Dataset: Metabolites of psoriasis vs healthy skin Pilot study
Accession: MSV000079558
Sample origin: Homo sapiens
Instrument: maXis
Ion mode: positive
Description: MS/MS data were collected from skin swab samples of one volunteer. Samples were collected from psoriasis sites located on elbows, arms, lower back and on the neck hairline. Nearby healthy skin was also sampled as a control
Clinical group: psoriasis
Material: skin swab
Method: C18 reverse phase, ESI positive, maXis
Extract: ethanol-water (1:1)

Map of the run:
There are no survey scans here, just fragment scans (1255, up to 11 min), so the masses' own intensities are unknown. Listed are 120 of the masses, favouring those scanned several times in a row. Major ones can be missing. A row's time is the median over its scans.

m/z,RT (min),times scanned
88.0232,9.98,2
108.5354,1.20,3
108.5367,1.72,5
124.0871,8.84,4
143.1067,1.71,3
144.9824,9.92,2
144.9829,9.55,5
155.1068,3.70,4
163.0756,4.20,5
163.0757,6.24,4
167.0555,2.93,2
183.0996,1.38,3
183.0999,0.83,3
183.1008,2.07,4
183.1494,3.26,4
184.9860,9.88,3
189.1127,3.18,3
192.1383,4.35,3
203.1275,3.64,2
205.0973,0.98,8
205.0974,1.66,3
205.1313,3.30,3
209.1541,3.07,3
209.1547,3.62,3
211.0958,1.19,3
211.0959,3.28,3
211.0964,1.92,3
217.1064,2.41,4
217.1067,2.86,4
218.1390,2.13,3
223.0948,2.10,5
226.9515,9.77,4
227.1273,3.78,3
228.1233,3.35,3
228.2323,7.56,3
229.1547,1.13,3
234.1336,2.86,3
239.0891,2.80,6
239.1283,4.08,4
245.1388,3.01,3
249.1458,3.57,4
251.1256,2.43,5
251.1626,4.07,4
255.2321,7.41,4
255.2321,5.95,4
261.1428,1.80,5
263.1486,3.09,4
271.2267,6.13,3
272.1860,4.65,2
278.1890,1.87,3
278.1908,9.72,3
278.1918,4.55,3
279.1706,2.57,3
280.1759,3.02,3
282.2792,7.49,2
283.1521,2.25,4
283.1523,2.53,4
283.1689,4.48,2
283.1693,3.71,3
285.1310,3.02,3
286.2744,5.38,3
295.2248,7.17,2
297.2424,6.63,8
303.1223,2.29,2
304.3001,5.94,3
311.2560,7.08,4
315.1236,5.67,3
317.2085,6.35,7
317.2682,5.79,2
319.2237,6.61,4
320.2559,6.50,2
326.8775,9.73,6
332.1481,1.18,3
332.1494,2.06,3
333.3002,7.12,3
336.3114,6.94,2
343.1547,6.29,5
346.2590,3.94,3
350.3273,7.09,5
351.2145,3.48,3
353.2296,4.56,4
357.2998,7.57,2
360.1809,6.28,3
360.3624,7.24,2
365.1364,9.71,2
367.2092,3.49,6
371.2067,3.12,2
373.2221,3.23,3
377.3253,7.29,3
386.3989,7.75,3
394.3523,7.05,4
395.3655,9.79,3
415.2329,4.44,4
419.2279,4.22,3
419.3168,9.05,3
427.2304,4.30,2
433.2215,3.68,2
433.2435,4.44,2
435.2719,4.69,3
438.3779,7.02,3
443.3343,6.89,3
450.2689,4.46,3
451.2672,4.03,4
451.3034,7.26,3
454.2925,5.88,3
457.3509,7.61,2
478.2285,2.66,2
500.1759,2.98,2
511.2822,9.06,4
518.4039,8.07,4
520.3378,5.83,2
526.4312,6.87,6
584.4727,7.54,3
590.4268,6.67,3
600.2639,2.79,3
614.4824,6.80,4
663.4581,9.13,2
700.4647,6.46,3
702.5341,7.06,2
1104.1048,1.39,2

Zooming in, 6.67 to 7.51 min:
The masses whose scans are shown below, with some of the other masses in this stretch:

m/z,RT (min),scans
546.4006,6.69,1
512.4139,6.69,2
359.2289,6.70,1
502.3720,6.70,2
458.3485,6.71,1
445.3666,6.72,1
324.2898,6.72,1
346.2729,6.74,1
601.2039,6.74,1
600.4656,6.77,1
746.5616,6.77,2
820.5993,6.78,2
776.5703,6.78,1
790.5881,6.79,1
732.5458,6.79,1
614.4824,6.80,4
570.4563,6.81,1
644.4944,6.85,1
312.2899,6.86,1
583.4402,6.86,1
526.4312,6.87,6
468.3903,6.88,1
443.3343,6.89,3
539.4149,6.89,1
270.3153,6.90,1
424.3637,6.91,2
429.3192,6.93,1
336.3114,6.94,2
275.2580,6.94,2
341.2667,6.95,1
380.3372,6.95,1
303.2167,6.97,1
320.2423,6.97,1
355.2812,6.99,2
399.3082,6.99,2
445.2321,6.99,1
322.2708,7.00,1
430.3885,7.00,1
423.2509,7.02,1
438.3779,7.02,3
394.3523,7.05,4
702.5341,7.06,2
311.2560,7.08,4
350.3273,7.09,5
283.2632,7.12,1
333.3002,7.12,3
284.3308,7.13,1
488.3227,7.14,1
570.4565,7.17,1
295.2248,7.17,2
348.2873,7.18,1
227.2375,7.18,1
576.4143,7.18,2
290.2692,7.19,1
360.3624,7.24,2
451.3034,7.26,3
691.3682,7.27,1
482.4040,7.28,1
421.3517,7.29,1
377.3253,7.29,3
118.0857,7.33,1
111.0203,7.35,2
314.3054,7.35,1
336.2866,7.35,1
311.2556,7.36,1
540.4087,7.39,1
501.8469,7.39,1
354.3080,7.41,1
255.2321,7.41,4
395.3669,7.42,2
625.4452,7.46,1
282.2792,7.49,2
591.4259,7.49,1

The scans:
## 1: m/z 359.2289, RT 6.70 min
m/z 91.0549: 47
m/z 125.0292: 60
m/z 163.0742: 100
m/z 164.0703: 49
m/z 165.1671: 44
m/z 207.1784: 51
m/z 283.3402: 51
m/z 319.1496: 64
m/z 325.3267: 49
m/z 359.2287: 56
Low-mass fragments fit 91.0549 C7H7+. Possible markers: 91.0549 (benzyl or tropylium). Formula: undetermined. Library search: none.

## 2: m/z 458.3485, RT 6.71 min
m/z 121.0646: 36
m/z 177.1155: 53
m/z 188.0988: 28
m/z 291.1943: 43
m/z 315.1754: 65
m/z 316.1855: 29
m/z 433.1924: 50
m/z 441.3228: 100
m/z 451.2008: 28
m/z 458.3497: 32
Tentative composition C25H48NO6+. This scan alone may not settle the call. Much of the strong signal is not assigned to this ion.

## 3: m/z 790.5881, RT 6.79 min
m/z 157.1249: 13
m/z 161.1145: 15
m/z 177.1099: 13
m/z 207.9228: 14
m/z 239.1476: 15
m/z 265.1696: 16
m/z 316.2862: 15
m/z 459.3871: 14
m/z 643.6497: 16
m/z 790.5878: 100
Tentative composition C39H84NO14+. The call may need more than this one scan.

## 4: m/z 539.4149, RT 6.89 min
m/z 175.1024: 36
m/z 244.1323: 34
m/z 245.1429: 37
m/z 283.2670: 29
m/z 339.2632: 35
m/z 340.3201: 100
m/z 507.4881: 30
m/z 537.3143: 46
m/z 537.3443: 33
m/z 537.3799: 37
Tentative composition C28H59O9+. This scan alone may not settle the call. Much of the strong signal is not assigned to this ion.

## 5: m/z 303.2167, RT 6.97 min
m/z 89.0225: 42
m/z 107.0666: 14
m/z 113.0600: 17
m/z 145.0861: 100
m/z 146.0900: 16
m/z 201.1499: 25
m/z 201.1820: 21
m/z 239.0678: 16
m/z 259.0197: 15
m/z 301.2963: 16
Tentative composition C16H31O5+.

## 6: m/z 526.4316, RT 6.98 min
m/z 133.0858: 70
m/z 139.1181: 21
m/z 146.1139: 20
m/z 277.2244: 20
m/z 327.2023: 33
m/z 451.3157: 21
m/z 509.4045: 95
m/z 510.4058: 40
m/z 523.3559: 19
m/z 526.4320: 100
Mass differences fit NH3 to 509.4045. Low-mass fragments fit 133.0858 C6H13O3+. Possible markers: 133.0858 (polyethylene glycol unit). Formula: undetermined. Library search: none.

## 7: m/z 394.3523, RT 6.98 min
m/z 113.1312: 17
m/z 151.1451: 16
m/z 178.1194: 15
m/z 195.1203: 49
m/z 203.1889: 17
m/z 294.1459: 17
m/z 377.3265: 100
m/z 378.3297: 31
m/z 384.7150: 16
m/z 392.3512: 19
Tentative composition C21H48NO5+. This scan alone may not settle the call.

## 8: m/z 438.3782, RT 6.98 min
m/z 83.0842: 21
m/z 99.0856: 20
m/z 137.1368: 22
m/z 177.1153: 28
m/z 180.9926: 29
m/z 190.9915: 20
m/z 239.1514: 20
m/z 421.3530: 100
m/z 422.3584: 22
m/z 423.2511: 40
Tentative composition C23H52NO6+. This scan alone may not settle the call. Much of the strong signal is not assigned to this ion.

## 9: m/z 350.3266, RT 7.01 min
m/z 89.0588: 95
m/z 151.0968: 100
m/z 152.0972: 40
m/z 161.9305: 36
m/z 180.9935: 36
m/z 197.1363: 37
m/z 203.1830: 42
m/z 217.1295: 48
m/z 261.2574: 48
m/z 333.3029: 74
Tentative composition C19H44NO4+.

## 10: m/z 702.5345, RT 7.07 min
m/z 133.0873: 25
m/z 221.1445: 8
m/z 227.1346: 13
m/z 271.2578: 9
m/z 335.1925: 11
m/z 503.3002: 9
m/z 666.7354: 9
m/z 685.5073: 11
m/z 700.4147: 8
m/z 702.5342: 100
Mass differences fit NH3 to 685.5073. Formula: undetermined. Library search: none.

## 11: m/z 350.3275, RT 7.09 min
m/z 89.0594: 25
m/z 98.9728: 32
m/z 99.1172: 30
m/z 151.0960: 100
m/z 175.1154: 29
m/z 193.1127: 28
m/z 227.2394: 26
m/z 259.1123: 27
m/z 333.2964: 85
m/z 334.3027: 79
Tentatively 2-[2-(2-tridecoxyethoxy)ethoxy]ethanol, CCCCCCCCCCCCCOCCOCCOCCO or a related isomer (C19H40O4, [M+NH4]+). Much of the strong signal is not assigned to this ion.

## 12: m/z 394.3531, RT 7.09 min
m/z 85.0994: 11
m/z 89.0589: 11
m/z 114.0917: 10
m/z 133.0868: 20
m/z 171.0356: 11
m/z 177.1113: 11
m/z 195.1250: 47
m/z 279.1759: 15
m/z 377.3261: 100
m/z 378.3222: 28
Tentative composition C21H48NO5+. Confidence 0.62.
Fragment ions: 377.3261 = C21H45O5+ (NH3 lost); 378.3222 = C20H44NO5+ (CH4 lost)

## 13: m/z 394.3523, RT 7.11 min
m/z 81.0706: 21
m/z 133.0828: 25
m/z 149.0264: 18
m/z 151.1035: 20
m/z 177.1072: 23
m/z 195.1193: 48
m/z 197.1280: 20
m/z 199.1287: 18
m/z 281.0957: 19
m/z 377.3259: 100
Composition C21H48NO5+; not identified further. This scan alone may not settle the call. Much of the strong signal is not assigned to this ion.

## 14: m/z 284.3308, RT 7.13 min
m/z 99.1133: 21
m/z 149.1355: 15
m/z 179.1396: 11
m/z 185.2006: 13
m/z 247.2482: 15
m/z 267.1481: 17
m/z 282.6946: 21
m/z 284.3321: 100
Tentative composition C19H42N+. This scan alone may not settle the call.

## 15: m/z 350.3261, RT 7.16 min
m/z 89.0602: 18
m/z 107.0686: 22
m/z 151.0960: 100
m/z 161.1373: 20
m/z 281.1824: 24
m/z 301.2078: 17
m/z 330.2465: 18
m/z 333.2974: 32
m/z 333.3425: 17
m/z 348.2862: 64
Tentative composition C19H44NO4+. This scan alone may not settle the call.

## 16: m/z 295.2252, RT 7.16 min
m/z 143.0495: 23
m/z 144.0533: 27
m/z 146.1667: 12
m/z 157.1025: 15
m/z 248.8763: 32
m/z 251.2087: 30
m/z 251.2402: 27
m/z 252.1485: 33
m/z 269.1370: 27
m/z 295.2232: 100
Tentative composition C16H32NaO3+. This ion alone may not settle the call.

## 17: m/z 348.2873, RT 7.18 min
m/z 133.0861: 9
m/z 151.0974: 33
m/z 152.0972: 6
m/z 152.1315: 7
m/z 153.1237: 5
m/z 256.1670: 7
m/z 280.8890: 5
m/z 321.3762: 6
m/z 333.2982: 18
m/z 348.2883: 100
Tentative composition C20H39NNaO2+. This ion alone may not settle the call.

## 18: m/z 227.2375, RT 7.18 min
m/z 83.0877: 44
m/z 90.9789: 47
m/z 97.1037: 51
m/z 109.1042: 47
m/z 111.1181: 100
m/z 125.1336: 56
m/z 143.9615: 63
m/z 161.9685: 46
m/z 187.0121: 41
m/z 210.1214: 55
Tentative composition C15H31O+. Much of the strong signal is not assigned to this ion.

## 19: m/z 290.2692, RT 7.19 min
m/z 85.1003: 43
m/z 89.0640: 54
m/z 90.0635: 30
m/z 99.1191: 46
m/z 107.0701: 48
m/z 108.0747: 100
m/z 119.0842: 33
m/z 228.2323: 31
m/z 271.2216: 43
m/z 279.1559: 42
Tentative composition C16H36NO3+.

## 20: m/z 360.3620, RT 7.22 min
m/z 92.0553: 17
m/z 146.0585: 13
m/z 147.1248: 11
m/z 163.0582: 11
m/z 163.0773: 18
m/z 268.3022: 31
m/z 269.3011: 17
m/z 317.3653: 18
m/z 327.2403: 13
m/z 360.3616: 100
Tentative composition C25H46N+. Much of the strong signal is not assigned to this ion.

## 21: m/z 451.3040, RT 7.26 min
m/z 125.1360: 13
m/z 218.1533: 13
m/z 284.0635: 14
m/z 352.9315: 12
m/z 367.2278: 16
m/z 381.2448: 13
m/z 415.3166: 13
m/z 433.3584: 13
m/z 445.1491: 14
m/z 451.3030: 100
Tentative composition C24H44NaO6+. This ion alone may not settle the call. Much of the strong signal is not assigned to this ion.

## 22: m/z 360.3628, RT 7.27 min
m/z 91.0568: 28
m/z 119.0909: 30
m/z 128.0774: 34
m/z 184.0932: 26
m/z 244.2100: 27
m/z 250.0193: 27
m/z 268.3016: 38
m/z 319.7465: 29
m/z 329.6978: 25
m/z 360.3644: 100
Tentative composition C25H46N+. Much of the strong signal is not assigned to this ion.

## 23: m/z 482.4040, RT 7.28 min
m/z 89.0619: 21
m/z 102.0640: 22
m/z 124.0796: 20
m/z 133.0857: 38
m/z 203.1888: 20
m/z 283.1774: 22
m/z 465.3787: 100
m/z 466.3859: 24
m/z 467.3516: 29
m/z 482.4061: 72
Low-mass fragments fit 133.0857 C6H13O3+. Possible markers: 133.0857 (polyethylene glycol unit). Formula: undetermined. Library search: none.

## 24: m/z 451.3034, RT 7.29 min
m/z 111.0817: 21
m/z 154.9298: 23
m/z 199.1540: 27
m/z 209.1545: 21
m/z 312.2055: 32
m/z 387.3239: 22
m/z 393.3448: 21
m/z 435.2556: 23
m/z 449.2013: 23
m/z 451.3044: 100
Tentative composition C24H44NaO6+. This ion alone may not settle the call. Much of the strong signal is not assigned to this ion.

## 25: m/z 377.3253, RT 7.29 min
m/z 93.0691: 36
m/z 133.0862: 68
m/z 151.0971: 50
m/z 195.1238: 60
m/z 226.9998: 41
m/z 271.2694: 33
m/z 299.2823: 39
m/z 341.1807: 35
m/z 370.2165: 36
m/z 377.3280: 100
Tentative composition C21H45O5+. This scan alone may not settle the call. Much of the strong signal is not assigned to this ion.

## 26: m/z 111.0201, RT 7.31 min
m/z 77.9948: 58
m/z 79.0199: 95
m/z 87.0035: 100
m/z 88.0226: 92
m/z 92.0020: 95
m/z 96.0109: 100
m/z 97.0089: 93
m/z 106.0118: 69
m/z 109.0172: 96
Tentative composition C2H8O3P+. This scan alone may not settle the call. Much of the strong signal is not assigned to this ion.

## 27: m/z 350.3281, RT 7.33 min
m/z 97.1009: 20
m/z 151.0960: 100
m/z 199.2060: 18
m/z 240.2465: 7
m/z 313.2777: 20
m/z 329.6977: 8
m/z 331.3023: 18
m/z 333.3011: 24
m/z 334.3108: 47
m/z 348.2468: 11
Tentatively 2-[2-(2-tridecoxyethoxy)ethoxy]ethanol, CCCCCCCCCCCCCOCCOCCOCCO or a related isomer (C19H40O4, [M+NH4]+). This scan alone may not settle the call. Confidence 0.62.
Fragment ions: 97.1009 = C7H13+; 151.0960 = C6H15O4+; 333.3011 = C19H41O4+ (NH3 lost)

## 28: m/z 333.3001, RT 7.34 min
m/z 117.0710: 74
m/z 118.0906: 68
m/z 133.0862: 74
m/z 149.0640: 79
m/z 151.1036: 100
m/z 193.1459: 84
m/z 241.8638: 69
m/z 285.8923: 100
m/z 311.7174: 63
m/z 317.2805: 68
This mass peaks at the same time as that of scan 11, and together they fit one molecule, C19H40O4, as [M+NH4]+ there and [M+H]+ here. That would make the ion C19H41O4+.

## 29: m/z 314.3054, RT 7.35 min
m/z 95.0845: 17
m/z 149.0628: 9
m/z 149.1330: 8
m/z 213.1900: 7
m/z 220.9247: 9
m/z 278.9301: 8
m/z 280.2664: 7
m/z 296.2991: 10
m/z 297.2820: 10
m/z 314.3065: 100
Tentative composition C19H40NO2+.

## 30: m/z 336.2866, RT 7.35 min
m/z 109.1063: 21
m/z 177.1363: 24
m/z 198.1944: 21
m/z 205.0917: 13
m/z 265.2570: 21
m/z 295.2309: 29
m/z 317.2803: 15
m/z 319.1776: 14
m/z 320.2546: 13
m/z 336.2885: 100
Tentative composition C19H39NNaO2+. This ion alone may not settle the call.

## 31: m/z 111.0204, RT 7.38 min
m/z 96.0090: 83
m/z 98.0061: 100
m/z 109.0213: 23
Tentative composition C2H8O3P+. This scan alone may not settle the call. Much of the strong signal is not assigned to this ion.

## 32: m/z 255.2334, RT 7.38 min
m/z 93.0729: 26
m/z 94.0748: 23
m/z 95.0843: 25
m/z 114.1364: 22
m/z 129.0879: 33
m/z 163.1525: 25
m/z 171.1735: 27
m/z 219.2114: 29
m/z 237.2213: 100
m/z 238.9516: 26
Composition C16H31O2+; not identified further. This scan alone may not settle the call. Much of the strong signal is not assigned to this ion.

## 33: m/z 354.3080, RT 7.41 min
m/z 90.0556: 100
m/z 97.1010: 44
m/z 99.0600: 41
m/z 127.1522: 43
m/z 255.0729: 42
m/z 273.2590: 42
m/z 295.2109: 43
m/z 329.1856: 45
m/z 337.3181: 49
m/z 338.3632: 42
Low-mass fragments fit 97.1010 C7H13+, 90.0556 C3H8NO2+. Formula: undetermined. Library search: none.

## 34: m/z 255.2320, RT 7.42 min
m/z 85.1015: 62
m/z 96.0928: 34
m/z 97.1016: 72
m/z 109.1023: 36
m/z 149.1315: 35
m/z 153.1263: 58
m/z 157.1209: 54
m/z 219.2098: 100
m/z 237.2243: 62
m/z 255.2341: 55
Mass differences fit 2 H2O to 219.2098. Tentative formulas, best first: C16H31O2+, score 0.80. Assuming C16H31O2+: fragments: 219.2098 C16H27+, 97.1016 C7H13+, 85.1015 C6H13+. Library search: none.

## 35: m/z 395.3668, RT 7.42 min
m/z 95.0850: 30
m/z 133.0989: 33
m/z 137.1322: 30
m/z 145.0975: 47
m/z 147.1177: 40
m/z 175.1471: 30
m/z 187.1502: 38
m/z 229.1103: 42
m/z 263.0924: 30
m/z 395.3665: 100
Tentative composition C29H47+. This scan alone may not settle the call. Much of the strong signal is not assigned to this ion.

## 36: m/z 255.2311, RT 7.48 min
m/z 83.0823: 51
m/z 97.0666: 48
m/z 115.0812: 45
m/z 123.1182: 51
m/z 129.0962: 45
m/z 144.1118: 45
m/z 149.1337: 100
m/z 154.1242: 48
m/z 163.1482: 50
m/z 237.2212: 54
Tentative composition C16H31O2+. This scan alone may not settle the call. Much of the strong signal is not assigned to this ion.

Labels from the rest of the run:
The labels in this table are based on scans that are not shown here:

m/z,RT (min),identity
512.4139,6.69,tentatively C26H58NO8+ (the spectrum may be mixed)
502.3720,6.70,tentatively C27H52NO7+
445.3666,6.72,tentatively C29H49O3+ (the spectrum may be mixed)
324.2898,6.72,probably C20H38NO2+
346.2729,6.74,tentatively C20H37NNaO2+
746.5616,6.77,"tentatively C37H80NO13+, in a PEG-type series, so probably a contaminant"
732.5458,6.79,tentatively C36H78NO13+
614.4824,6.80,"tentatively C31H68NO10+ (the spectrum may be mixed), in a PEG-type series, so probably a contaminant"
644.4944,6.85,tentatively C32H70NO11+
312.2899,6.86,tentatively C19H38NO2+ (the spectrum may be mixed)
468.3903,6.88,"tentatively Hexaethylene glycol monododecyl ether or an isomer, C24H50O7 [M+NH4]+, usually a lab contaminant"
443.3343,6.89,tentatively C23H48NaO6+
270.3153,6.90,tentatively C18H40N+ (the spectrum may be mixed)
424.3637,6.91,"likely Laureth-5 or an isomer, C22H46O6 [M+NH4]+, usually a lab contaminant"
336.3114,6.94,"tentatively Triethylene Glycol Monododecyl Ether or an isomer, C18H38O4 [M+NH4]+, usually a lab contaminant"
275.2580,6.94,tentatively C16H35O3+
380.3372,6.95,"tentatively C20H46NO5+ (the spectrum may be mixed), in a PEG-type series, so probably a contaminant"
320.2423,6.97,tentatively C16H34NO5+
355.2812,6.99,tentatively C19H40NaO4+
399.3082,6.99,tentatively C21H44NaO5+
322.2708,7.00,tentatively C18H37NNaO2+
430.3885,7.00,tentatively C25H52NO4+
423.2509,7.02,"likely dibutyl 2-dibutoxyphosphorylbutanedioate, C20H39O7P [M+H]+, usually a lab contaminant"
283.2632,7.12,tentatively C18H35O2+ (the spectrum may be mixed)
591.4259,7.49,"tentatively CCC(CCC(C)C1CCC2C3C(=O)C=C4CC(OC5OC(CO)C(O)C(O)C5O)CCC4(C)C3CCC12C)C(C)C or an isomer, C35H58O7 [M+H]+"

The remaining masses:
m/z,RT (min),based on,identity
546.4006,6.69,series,"likely an ethoxylated polymer, in a series with steps of C2H4O"
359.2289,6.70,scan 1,unassigned
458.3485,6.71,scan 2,tentatively C25H48NO6+ (the spectrum may be mixed)
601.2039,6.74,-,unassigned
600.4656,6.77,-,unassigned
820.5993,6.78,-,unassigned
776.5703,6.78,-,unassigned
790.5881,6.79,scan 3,"tentatively C39H84NO14+, in a PEG-type series, so probably a contaminant"
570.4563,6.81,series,"likely an ethoxylated polymer, in a series with steps of C2H4O"
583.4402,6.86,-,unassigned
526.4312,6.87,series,"likely an ethoxylated polymer, in a series with steps of C2H4O"
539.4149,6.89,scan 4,tentatively C28H59O9+ (the spectrum may be mixed)
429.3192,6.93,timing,"probably [M+Na]+ of the molecule that gives 424.3637 (likely Laureth-5 or an isomer), usually a lab contaminant"
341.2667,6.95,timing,"probably [M+Na]+ of the molecule that gives 336.3114 (tentatively Triethylene Glycol Monododecyl Ether or an isomer), usually a lab contaminant"
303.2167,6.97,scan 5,tentatively C16H31O5+
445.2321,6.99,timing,"probably [M+Na]+ of the molecule that gives 423.2509 (likely dibutyl 2-dibutoxyphosphorylbutanedioate), usually a lab contaminant"
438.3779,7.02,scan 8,tentatively C23H52NO6+ (the spectrum may be mixed)
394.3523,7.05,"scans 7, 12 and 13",tentatively C21H48NO5+
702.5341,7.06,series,"likely an ethoxylated polymer, in a series with steps of C2H4O"
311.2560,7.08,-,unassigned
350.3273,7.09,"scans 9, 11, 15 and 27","tentatively 2-[2-(2-tridecoxyethoxy)ethoxy]ethanol or an isomer, C19H40O4 [M+NH4]+ (the spectrum may be mixed), usually a lab contaminant"
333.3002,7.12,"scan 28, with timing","probably [M+H]+ of the molecule that gives 350.3273 (tentatively 2-[2-(2-tridecoxyethoxy)ethoxy]ethanol or an isomer), usually a lab contaminant"
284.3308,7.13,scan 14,tentatively C19H42N+
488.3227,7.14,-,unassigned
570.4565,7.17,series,"likely an ethoxylated polymer, in a series with steps of C2H4O"
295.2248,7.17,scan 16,tentatively C16H32NaO3+
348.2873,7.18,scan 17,tentatively C20H39NNaO2+
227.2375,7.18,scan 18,tentatively C15H31O+ (the spectrum may be mixed)
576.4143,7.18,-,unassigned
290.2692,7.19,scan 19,tentatively C16H36NO3+
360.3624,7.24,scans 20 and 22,tentatively C25H46N+ (the spectrum may be mixed)
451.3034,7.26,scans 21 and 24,tentatively C24H44NaO6+ (the spectrum may be mixed)
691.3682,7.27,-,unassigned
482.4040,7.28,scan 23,unassigned
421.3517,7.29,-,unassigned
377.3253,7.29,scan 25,tentatively C21H45O5+ (the spectrum may be mixed)
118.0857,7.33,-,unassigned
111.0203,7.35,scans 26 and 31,tentatively C2H8O3P+ (the spectrum may be mixed)
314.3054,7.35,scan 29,tentatively C19H40NO2+
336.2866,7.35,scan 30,tentatively C19H39NNaO2+
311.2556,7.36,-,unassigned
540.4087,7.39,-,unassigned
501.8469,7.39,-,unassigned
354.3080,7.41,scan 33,unassigned
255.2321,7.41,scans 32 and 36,probably C16H31O2+ (the spectrum may be mixed)
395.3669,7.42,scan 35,tentatively C29H47+ (the spectrum may be mixed)
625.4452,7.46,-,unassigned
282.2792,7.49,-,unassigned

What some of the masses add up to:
- At 6.91 min, 2 masses probably come from one molecule, likely Laureth-5 or an isomer (C22H46O6), usually a lab contaminant: 424.3637 [M+NH4]+ and 429.3192 [M+Na]+.
- At 6.94 min, 2 masses probably come from one molecule, tentatively Triethylene Glycol Monododecyl Ether or an isomer (C18H38O4), usually a lab contaminant: 336.3114 [M+NH4]+ and 341.2667 [M+Na]+.
- At 7.02 min, 2 masses probably come from one molecule, likely dibutyl 2-dibutoxyphosphorylbutanedioate (C20H39O7P), usually a lab contaminant: 423.2509 [M+H]+ and 445.2321 [M+Na]+.
- At 7.09 min, 2 masses probably come from one molecule, tentatively 2-[2-(2-tridecoxyethoxy)ethoxy]ethanol or an isomer (C19H40O4), usually a lab contaminant: 350.3273 [M+NH4]+ and 333.3002 [M+H]+.